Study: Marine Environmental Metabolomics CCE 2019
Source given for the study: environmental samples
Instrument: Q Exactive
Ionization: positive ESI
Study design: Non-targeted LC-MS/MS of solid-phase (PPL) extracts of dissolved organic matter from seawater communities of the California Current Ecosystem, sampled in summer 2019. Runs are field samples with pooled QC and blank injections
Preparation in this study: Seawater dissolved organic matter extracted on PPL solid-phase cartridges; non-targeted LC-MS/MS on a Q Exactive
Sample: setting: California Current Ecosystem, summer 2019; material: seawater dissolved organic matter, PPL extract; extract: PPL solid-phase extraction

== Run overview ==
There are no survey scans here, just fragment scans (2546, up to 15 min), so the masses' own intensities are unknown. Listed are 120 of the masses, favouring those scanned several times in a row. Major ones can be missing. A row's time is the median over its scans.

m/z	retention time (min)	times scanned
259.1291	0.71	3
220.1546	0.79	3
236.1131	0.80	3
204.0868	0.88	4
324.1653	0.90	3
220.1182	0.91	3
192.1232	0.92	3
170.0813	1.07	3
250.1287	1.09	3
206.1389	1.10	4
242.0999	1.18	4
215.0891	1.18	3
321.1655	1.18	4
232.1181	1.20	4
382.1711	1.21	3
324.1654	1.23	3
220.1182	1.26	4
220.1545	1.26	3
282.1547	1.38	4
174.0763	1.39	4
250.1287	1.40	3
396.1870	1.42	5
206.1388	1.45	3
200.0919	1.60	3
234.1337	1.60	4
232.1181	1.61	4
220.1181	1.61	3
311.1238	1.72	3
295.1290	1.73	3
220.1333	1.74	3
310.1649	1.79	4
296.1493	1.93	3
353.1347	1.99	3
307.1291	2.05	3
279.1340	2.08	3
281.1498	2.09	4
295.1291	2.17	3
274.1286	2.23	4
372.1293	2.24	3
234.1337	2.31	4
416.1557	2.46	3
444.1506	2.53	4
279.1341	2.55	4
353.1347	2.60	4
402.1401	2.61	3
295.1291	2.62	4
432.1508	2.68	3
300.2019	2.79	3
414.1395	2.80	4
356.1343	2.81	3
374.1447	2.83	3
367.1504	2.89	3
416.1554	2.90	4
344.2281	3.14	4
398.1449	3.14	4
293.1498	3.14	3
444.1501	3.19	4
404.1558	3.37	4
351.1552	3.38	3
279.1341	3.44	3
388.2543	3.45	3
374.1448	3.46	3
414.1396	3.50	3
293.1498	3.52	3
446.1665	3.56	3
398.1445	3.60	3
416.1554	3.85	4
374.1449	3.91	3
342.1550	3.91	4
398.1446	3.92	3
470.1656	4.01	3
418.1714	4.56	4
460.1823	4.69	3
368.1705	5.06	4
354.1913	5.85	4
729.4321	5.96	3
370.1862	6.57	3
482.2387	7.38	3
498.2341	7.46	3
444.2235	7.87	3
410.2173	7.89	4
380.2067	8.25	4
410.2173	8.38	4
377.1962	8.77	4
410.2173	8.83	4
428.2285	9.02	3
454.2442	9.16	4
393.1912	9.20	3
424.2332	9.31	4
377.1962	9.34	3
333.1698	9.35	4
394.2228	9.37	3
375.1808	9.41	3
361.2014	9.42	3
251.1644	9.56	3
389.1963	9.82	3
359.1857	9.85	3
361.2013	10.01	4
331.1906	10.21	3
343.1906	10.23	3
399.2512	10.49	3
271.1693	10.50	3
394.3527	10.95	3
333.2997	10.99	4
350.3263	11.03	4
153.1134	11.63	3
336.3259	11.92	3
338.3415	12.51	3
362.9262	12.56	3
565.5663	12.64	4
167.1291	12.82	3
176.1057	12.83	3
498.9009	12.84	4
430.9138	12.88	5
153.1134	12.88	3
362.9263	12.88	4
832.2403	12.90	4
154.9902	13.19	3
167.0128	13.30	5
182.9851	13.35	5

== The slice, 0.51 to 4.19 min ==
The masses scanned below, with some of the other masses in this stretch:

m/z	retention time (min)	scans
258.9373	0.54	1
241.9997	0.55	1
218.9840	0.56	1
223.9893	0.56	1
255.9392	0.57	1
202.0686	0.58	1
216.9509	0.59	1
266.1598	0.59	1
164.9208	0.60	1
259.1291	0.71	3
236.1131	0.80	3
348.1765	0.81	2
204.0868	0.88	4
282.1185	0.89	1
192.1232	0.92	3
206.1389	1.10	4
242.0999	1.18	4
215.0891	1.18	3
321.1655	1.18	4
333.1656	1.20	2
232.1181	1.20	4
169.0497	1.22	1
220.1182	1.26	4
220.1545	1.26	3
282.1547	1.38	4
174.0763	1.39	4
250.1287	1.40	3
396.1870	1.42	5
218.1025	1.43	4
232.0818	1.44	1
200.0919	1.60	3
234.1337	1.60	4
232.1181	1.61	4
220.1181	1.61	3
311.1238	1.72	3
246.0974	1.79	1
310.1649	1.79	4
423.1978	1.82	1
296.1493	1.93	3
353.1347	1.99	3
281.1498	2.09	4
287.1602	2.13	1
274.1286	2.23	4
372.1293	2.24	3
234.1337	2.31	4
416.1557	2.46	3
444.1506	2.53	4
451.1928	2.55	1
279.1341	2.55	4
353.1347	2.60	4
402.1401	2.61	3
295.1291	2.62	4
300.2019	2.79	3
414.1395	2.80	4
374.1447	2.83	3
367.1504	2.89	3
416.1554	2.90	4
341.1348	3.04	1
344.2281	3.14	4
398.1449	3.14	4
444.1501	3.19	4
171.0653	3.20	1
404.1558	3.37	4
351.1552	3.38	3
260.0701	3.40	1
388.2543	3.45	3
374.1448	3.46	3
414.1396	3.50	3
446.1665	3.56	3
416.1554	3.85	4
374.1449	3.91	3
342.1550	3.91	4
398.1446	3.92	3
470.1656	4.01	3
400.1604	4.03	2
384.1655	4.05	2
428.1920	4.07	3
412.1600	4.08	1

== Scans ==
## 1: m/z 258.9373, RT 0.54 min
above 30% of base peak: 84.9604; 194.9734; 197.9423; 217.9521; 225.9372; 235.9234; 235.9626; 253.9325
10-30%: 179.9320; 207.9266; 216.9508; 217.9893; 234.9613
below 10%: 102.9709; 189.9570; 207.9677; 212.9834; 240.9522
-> Reads as inorganic or metal-containing ion. (p = 0.80)

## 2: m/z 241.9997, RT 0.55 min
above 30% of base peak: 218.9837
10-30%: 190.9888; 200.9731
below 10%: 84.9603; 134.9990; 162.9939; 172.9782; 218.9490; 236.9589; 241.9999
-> Reads as inorganic or metal-containing ion. (p = 0.80)

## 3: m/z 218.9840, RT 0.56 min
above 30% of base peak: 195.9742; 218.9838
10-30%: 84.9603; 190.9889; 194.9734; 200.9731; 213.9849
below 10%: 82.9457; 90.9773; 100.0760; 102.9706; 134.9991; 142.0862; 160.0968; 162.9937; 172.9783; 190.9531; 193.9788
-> Reads as inorganic or metal-containing ion. (p = 0.80)

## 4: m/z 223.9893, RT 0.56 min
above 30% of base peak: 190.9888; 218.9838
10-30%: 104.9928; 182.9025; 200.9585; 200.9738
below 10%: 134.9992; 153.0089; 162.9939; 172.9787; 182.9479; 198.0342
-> Reads as inorganic or metal-containing ion. (p = 0.80)

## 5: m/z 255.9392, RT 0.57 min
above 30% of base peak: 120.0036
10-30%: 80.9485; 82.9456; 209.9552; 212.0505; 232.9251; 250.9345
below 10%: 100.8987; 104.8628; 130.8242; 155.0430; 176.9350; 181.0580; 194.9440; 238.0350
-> Reads as inorganic or metal-containing ion. This scan alone may not settle the call. (p = 0.78)

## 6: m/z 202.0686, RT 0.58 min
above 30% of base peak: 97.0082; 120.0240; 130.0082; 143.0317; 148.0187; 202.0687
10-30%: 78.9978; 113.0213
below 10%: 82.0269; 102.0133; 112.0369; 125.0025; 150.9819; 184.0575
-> The ion is C6H13NNaO5+. Much of the strong signal is not assigned to this ion.

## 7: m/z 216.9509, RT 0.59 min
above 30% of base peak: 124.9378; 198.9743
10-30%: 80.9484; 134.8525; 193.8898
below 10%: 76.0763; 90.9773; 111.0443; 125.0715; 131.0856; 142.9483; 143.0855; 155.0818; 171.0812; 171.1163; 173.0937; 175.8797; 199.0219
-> Reads as inorganic or metal-containing ion. (p = 0.80)

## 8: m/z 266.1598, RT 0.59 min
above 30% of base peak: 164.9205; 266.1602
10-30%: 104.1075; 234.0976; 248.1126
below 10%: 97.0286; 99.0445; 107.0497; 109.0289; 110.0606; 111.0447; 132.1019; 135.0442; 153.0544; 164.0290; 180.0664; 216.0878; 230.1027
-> Tentative composition C11H24NO6+. This scan alone may not settle the call.

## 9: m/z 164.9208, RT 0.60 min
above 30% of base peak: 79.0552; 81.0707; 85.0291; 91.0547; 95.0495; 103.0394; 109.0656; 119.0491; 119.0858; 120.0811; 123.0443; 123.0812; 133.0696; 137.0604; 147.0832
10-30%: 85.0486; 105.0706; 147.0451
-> Unknown.

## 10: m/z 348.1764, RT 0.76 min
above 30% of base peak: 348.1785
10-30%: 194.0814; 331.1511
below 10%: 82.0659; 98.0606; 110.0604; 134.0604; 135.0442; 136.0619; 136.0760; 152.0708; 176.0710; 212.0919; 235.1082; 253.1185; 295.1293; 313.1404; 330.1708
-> Tentative composition C14H26N3O7+. (p = 0.88).
Annotated peaks: 348.1785 = C14H26N3O7+ (precursor); 331.1511 = C14H23N2O7+ (loss of NH3); 313.1404 = C14H21N2O6+ (loss of H2O + NH3); 295.1293 = C14H19N2O5+ (loss of 2 H2O + NH3); 253.1185 = C12H17N2O4+; 235.1082 = C12H15N2O3+; 212.0919 = C10H14NO4+ (loss of C4H12N2O3); 176.0710 = C10H10NO2+; 152.0708 = C8H10NO2+ (loss of C6H16N2O5); 136.0760 = C8H10NO+; 136.0619 = C4H10NO4+; 135.0442 = C8H7O2+; 134.0604 = C8H8NO+; 110.0604 = C6H8NO+; 98.0606 = C5H8NO+; 82.0659 = C5H8N+

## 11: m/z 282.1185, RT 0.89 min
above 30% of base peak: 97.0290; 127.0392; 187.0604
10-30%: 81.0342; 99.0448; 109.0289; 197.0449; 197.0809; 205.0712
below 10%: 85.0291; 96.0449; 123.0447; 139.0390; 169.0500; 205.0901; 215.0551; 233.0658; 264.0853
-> Likely formula C10H16O8 ([M+NH4]+, ion C10H20NO8+). (p = 0.99).
Annotated peaks: 233.0658 = C9H13O7+; 215.0551 = C9H11O6+; 205.0712 = C8H13O6+ (loss of C2H7NO2); 197.0449 = C9H9O5+; 187.0604 = C8H11O5+; 169.0500 = C8H9O4+; 139.0390 = C7H7O3+; 127.0392 = C6H7O3+; 123.0447 = C7H7O2+; 109.0289 = C6H5O2+; 99.0448 = C5H7O2+ (loss of C5H13NO6); 97.0290 = C5H5O2+; 85.0291 = C4H5O2+ (loss of C6H15NO6); 81.0342 = C5H5O+

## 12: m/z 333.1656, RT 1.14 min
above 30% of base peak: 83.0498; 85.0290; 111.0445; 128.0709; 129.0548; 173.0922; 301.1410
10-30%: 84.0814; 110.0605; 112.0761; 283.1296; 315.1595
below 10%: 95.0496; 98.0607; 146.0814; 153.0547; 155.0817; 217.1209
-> Tentative composition C14H25N2O7+. (p = 0.76).
Annotated peaks: 301.1410 = C13H21N2O6+ (loss of CH4O); 283.1296 = C13H19N2O5+; 173.0922 = C7H13N2O3+ (loss of C7H12O4); 155.0817 = C7H11N2O2+ (loss of C7H14O5); 153.0547 = C8H9O3+ (loss of C6H16N2O4); 146.0814 = C6H12NO3+ (loss of C8H13NO4); 129.0548 = C6H9O3+; 128.0709 = C6H10NO2+; 112.0761 = C6H10NO+; 111.0445 = C6H7O2+; 110.0605 = C6H8NO+; 98.0607 = C5H8NO+; 95.0496 = C6H7O+; 85.0290 = C4H5O2+; 84.0814 = C5H10N+; 83.0498 = C5H7O+

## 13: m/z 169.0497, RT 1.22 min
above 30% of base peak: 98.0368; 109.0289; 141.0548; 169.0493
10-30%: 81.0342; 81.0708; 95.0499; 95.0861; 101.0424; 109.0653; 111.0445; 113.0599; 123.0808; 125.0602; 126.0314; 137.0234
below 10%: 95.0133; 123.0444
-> The ion is C8H9O4+. (p = 1.00).
Annotated peaks: 169.0493 = C8H9O4+ (precursor); 141.0548 = C7H9O3+ (loss of CO); 137.0234 = C7H5O3+ (loss of CH4O); 126.0314 = C6H6O3+•; 125.0602 = C7H9O2+ (loss of CO2); 123.0444 = C7H7O2+ (loss of CH2O2); 113.0599 = C6H9O2+ (loss of C2O2); 111.0445 = C6H7O2+ (loss of C2H2O2); 109.0289 = C6H5O2+ (loss of C2H4O2); 95.0499 = C6H7O+ (loss of C2H2O3); 95.0133 = C5H3O2+ (loss of C3H6O2); 81.0708 = C6H9+ (loss of C2O4); 81.0342 = C5H5O+ (loss of C3H4O3)

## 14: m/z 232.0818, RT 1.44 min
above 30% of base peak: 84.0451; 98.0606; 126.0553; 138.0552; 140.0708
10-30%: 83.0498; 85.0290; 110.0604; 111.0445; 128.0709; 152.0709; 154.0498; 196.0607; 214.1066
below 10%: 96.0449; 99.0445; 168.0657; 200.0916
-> The ion is C9H14NO6+. (p = 1.00).
Annotated peaks: 196.0607 = C9H10NO4+ (loss of 2 H2O); 168.0657 = C8H10NO3+ (loss of CH2O2 + H2O); 154.0498 = C7H8NO3+ (loss of C2H6O3); 152.0709 = C8H10NO2+ (loss of CH4O4); 140.0708 = C7H10NO2+ (loss of C2H4O4); 138.0552 = C7H8NO2+ (loss of C2H6O4); 128.0709 = C6H10NO2+ (loss of C3H4O4); 126.0553 = C6H8NO2+ (loss of C3H6O4); 111.0445 = C6H7O2+ (loss of C3H7NO4); 110.0604 = C6H8NO+ (loss of C3H6O5); 99.0445 = C5H7O2+ (loss of C4H7NO4); 98.0606 = C5H8NO+ (loss of C4H6O5); 96.0449 = C5H6NO+ (loss of C4H8O5); 85.0290 = C4H5O2+ (loss of C5H9NO4); 84.0451 = C4H6NO+ (loss of C5H8O5); 83.0498 = C5H7O+ (loss of C4H7NO5)

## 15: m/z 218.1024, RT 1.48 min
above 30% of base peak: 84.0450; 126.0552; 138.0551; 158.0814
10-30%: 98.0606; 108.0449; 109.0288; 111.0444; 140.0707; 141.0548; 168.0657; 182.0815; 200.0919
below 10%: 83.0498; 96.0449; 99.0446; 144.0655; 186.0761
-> Level 3: related to the [M+H-H2O]+ ion of N-Acetyl-D-Mannosamine, CC(O)=NC(C=O)C(O)C(O)C(O)CO, with +CH2 (+14.0157 Da). (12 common, 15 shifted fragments) Ion formula C9H16NO5+. Treat the relationship as a lead only.
Annotated peaks: 200.0919 = C9H14NO4+ (loss of H2O); 186.0761 = C8H12NO4+ (loss of CH4O); 182.0815 = C9H12NO3+ (loss of 2 H2O); 168.0657 = C8H10NO3+; 158.0814 = C7H12NO3+ (loss of C2H4O2); 144.0655 = C6H10NO3+ (loss of C3H6O2); 141.0548 = C7H9O3+ (loss of C2H7NO2); 140.0707 = C7H10NO2+ (loss of C2H6O3); 138.0551 = C7H8NO2+; 126.0552 = C6H8NO2+ (loss of C3H8O3); 111.0444 = C6H7O2+ (loss of C3H9NO3); 109.0288 = C6H5O2+; 108.0449 = C6H6NO+; 99.0446 = C5H7O2+ (loss of C4H9NO3); 98.0606 = C5H8NO+ (loss of C4H8O4); 96.0449 = C5H6NO+ (loss of C4H10O4); 84.0450 = C4H6NO+ (loss of C5H10O4); 83.0498 = C5H7O+ (loss of C4H9NO4)

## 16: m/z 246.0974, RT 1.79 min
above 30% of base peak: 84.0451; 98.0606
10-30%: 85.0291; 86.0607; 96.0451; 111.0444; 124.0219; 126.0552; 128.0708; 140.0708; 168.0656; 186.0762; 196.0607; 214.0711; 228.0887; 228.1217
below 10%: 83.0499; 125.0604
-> The ion is C10H16NO6+. (p = 1.00).
Annotated peaks: 214.0711 = C9H12NO5+ (loss of CH4O); 196.0607 = C9H10NO4+; 186.0762 = C8H12NO4+ (loss of C2H4O2); 168.0656 = C8H10NO3+ (loss of C2H6O3); 140.0708 = C7H10NO2+ (loss of C3H6O4); 128.0708 = C6H10NO2+ (loss of C4H6O4); 126.0552 = C6H8NO2+ (loss of C4H8O4); 125.0604 = C7H9O2+ (loss of C3H7NO4); 111.0444 = C6H7O2+ (loss of C4H9NO4); 98.0606 = C5H8NO+ (loss of C5H8O5); 96.0451 = C5H6NO+ (loss of C5H10O5); 86.0607 = C4H8NO+ (loss of C6H8O5); 85.0291 = C4H5O2+ (loss of C6H11NO4); 84.0451 = C4H6NO+ (loss of C6H10O5); 83.0499 = C5H7O+ (loss of C5H9NO5)

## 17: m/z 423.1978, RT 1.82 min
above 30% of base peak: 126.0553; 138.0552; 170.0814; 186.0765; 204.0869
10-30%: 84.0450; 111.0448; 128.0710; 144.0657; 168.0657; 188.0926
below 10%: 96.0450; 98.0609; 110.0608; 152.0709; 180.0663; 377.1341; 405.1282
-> Likely formula C17H30N2O10 ([M+H]+, ion C17H31N2O10+). (p = 0.96). Likely class: Organooxygen compounds.
Annotated peaks: 204.0869 = C8H14NO5+; 188.0926 = C8H14NO4+; 186.0765 = C8H12NO4+; 180.0663 = C9H10NO3+; 170.0814 = C8H12NO3+; 168.0657 = C8H10NO3+; 152.0709 = C8H10NO2+; 144.0657 = C6H10NO3+; 138.0552 = C7H8NO2+; 128.0710 = C6H10NO2+; 126.0553 = C6H8NO2+; 111.0448 = C6H7O2+; 110.0608 = C6H8NO+; 98.0609 = C5H8NO+; 96.0450 = C5H6NO+; 84.0450 = C4H6NO+

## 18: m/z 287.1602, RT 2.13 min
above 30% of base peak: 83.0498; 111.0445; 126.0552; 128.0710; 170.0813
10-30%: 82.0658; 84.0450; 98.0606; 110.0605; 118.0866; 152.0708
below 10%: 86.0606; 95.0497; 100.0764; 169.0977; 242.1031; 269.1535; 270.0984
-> The ion is C13H23N2O5+. (p = 0.98).
Annotated peaks: 242.1031 = C11H16NO5+ (loss of C2H7N); 170.0813 = C8H12NO3+ (loss of C5H11NO2); 169.0977 = C8H13N2O2+ (loss of C5H10O3); 152.0708 = C8H10NO2+ (loss of C5H13NO3); 128.0710 = C6H10NO2+ (loss of C7H13NO3); 126.0552 = C6H8NO2+ (loss of C7H15NO3); 118.0866 = C5H12NO2+ (loss of C8H11NO3); 111.0445 = C6H7O2+ (loss of C7H16N2O3); 110.0605 = C6H8NO+ (loss of C7H15NO4); 100.0764 = C5H10NO+ (loss of C8H13NO4); 98.0606 = C5H8NO+ (loss of C8H15NO4); 95.0497 = C6H7O+ (loss of C7H16N2O4); 86.0606 = C4H8NO+; 84.0450 = C4H6NO+; 83.0498 = C5H7O+; 82.0658 = C5H8N+

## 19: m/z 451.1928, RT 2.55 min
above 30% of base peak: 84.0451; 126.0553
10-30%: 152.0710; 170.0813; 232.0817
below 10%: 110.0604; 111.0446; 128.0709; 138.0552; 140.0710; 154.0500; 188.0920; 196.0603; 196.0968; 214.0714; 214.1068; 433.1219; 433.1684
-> Likely formula C18H30N2O11 ([M+H]+, ion C18H31N2O11+). (p = 0.90).
Annotated peaks: 232.0817 = C9H14NO6+; 214.0714 = C9H12NO5+; 196.0603 = C9H10NO4+; 188.0920 = C8H14NO4+; 170.0813 = C8H12NO3+; 154.0500 = C7H8NO3+; 152.0710 = C8H10NO2+; 140.0710 = C7H10NO2+; 138.0552 = C7H8NO2+; 128.0709 = C6H10NO2+; 126.0553 = C6H8NO2+; 111.0446 = C6H7O2+; 110.0604 = C6H8NO+; 84.0451 = C4H6NO+

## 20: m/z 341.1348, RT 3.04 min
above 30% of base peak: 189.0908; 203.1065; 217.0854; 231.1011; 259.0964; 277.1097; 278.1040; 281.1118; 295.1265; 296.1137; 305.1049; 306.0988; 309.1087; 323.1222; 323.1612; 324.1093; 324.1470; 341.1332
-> Tentative composition C15H21N2O7+. Another ion of the same compound would help confirm this.

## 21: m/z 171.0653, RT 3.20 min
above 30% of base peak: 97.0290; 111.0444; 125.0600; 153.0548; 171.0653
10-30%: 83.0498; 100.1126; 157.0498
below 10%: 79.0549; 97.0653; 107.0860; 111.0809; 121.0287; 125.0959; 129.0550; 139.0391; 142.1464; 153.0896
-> The ion is C8H11O4+. (p = 1.00).
Annotated peaks: 171.0653 = C8H11O4+ (precursor); 157.0498 = C7H9O4+ (loss of CH2); 153.0548 = C8H9O3+ (loss of H2O); 139.0391 = C7H7O3+ (loss of CH4O); 125.0600 = C7H9O2+ (loss of CH2O2); 111.0444 = C6H7O2+ (loss of C2H4O2); 97.0653 = C6H9O+ (loss of C2H2O3); 97.0290 = C5H5O2+ (loss of C3H6O2); 83.0498 = C5H7O+ (loss of C3H4O3)

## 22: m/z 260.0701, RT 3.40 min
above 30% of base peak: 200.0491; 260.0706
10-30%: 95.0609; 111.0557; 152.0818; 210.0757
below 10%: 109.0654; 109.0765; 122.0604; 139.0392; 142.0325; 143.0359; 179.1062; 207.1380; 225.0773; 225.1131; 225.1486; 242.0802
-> Likely formula C9H13N3O4S ([M+H]+, ion C9H14N3O4S+). (p = 0.87). Likely class: Carboxylic acids and derivatives.
Annotated peaks: 260.0706 = C9H14N3O4S+ (precursor); 200.0491 = C7H10N3O2S+ (loss of C2H4O2); 152.0818 = C7H10N3O+ (loss of C2H4O3S); 142.0325 = C6H8NOS+ (loss of C3H6N2O3); 139.0392 = C7H7O3+ (loss of C2H7N3OS); 122.0604 = C7H8NO+ (loss of C2H6N2O3S); 111.0557 = C5H7N2O+ (loss of C4H7NO3S); 109.0765 = C6H9N2+ (loss of C3H5NO4S); 109.0654 = C7H9O+ (loss of C2H5N3O3S); 95.0609 = C5H7N2+ (loss of C4H7NO4S)

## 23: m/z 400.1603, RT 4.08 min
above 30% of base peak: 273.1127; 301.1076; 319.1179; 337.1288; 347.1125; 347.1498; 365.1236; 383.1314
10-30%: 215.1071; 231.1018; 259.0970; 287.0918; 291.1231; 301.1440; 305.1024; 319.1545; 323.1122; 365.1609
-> Likely formula C18H22O9 ([M+NH4]+, ion C18H26NO9+). (p = 0.98).
Annotated peaks: 365.1236 = C18H21O8+ (loss of H2O + NH3); 337.1288 = C17H21O7+ (loss of CH5NO2); 319.1179 = C17H19O6+; 305.1024 = C16H17O6+; 301.1076 = C17H17O5+; 291.1231 = C16H19O5+ (loss of C2H7NO4); 287.0918 = C16H15O5+; 273.1127 = C16H17O4+; 259.0970 = C15H15O4+; 231.1018 = C14H15O3+ (loss of C4H11NO6); 215.1071 = C14H15O2+ (loss of C4H11NO7)

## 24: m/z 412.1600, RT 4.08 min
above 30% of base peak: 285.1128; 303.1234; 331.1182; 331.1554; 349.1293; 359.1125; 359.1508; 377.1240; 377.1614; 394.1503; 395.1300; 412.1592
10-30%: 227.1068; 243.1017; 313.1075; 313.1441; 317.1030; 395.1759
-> The ion is C19H26NO9+. (p = 0.99).
Annotated peaks: 412.1592 = C19H26NO9+ (precursor); 394.1503 = C19H24NO8+ (loss of H2O); 377.1240 = C19H21O8+ (loss of H2O + NH3); 349.1293 = C18H21O7+ (loss of CH5NO2); 331.1182 = C18H19O6+; 317.1030 = C17H17O6+; 313.1075 = C18H17O5+; 303.1234 = C17H19O5+ (loss of C2H7NO4); 285.1128 = C17H17O4+; 243.1017 = C15H15O3+ (loss of C4H11NO6); 227.1068 = C15H15O2+ (loss of C4H11NO7)

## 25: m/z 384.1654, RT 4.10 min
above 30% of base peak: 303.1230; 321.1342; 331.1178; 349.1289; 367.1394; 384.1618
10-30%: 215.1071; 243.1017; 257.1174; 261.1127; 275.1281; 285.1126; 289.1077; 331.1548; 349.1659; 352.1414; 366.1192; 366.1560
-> The ion is C18H26NO8+. (p = 1.00).
Annotated peaks: 367.1394 = C18H23O8+ (loss of NH3); 366.1560 = C18H24NO7+ (loss of H2O); 352.1414 = C17H22NO7+ (loss of CH4O); 349.1289 = C18H21O7+ (loss of H2O + NH3); 331.1178 = C18H19O6+ (loss of 2 H2O + NH3); 321.1342 = C17H21O6+ (loss of CH5NO2); 303.1230 = C17H19O5+; 289.1077 = C16H17O5+; 285.1126 = C17H17O4+; 275.1281 = C16H19O4+ (loss of C2H7NO4); 261.1127 = C15H17O4+ (loss of C3H9NO4); 257.1174 = C16H17O3+; 243.1017 = C15H15O3+; 215.1071 = C14H15O2+ (loss of C4H11NO6)

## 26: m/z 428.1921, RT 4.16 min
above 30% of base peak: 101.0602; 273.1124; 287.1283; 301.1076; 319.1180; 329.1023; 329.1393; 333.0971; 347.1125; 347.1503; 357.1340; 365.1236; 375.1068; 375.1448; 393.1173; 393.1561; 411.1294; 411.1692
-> Likely formula C20H26O9 ([M+NH4]+, ion C20H30NO9+). (p = 0.94).
Annotated peaks: 393.1561 = C20H25O8+ (loss of H2O + NH3); 375.1448 = C20H23O7+ (loss of 2 H2O + NH3); 365.1236 = C18H21O8+; 357.1340 = C20H21O6+; 347.1503 = C19H23O6+; 347.1125 = C18H19O7+; 333.0971 = C17H17O7+; 329.1393 = C19H21O5+; 329.1023 = C18H17O6+; 319.1180 = C17H19O6+; 301.1076 = C17H17O5+; 287.1283 = C17H19O4+; 101.0602 = C5H9O2+

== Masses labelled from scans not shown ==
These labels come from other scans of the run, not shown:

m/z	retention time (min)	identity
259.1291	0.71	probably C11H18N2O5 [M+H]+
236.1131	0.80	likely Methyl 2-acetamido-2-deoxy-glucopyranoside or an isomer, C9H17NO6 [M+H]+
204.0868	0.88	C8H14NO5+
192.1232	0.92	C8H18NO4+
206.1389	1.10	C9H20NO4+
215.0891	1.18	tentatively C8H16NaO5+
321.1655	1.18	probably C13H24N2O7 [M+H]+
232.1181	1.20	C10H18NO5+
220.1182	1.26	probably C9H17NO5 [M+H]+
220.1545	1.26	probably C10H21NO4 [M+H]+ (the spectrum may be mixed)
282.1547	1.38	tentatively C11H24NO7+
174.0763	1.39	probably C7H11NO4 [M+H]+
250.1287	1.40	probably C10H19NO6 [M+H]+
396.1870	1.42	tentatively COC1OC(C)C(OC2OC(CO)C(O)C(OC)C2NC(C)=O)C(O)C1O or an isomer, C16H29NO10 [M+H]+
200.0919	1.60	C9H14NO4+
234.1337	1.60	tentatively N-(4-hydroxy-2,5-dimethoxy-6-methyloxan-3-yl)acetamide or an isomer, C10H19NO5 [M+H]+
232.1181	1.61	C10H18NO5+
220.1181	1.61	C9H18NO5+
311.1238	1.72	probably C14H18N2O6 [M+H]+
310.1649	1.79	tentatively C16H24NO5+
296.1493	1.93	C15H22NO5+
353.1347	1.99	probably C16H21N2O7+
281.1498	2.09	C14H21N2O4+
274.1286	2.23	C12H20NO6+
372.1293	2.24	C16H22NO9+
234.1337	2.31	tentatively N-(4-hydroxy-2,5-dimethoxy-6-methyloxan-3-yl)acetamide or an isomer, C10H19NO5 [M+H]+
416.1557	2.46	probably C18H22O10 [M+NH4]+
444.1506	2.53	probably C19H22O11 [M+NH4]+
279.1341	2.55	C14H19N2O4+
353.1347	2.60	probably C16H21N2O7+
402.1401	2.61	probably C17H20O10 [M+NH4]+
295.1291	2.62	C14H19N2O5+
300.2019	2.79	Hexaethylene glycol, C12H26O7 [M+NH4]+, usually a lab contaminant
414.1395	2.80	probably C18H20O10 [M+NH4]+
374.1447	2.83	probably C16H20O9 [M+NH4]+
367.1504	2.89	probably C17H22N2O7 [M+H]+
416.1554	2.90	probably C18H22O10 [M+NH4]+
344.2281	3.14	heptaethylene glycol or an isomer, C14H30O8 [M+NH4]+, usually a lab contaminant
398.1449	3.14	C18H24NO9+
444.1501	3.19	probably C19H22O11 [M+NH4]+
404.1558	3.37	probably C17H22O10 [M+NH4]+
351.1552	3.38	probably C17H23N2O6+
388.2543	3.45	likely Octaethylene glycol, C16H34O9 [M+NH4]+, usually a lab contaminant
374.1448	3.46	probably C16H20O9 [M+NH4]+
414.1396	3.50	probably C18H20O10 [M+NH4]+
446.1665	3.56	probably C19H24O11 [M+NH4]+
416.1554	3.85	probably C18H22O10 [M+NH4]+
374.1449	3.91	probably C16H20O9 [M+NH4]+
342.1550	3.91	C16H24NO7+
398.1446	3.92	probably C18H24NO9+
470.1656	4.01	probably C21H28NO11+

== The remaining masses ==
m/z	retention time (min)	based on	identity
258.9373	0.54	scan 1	probably an inorganic or metal-containing ion
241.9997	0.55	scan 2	probably an inorganic or metal-containing ion
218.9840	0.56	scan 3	probably an inorganic or metal-containing ion
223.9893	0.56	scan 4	probably an inorganic or metal-containing ion
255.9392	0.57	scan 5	probably an inorganic or metal-containing ion
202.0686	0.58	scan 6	probably C6H13NNaO5+ (the spectrum may be mixed)
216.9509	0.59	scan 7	probably an inorganic or metal-containing ion
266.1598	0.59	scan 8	tentatively C11H24NO6+
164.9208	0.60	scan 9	unknown
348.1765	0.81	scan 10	tentatively C14H26N3O7+
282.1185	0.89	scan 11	probably C10H16O8 [M+NH4]+
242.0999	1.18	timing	probably [M+Na]+ of the molecule that gives 220.1182 (C9H17NO5)
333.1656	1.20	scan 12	tentatively C14H25N2O7+
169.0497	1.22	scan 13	C8H9O4+
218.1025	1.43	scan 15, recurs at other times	C9H16NO5+ (perhaps background, or a peak's tail)
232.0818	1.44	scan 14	C9H14NO6+
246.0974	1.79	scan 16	C10H16NO6+
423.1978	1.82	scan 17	probably C17H30N2O10 [M+H]+
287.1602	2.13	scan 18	C13H23N2O5+
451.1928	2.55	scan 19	probably C18H30N2O11 [M+H]+
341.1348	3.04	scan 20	tentatively C15H21N2O7+
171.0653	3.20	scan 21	C8H11O4+
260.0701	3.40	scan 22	probably C9H13N3O4S [M+H]+
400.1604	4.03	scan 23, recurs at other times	probably C18H22O9 [M+NH4]+ (perhaps background, or a peak's tail)
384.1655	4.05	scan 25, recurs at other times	C18H26NO8+ (perhaps background, or a peak's tail)
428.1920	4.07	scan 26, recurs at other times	probably C20H26O9 [M+NH4]+ (perhaps background, or a peak's tail)
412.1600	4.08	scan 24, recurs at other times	C19H26NO9+ (perhaps background, or a peak's tail)

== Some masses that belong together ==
- At 1.26 min, 2 masses probably come from one molecule, C9H17NO5: 220.1182 [M+H]+ and 242.0999 [M+Na]+.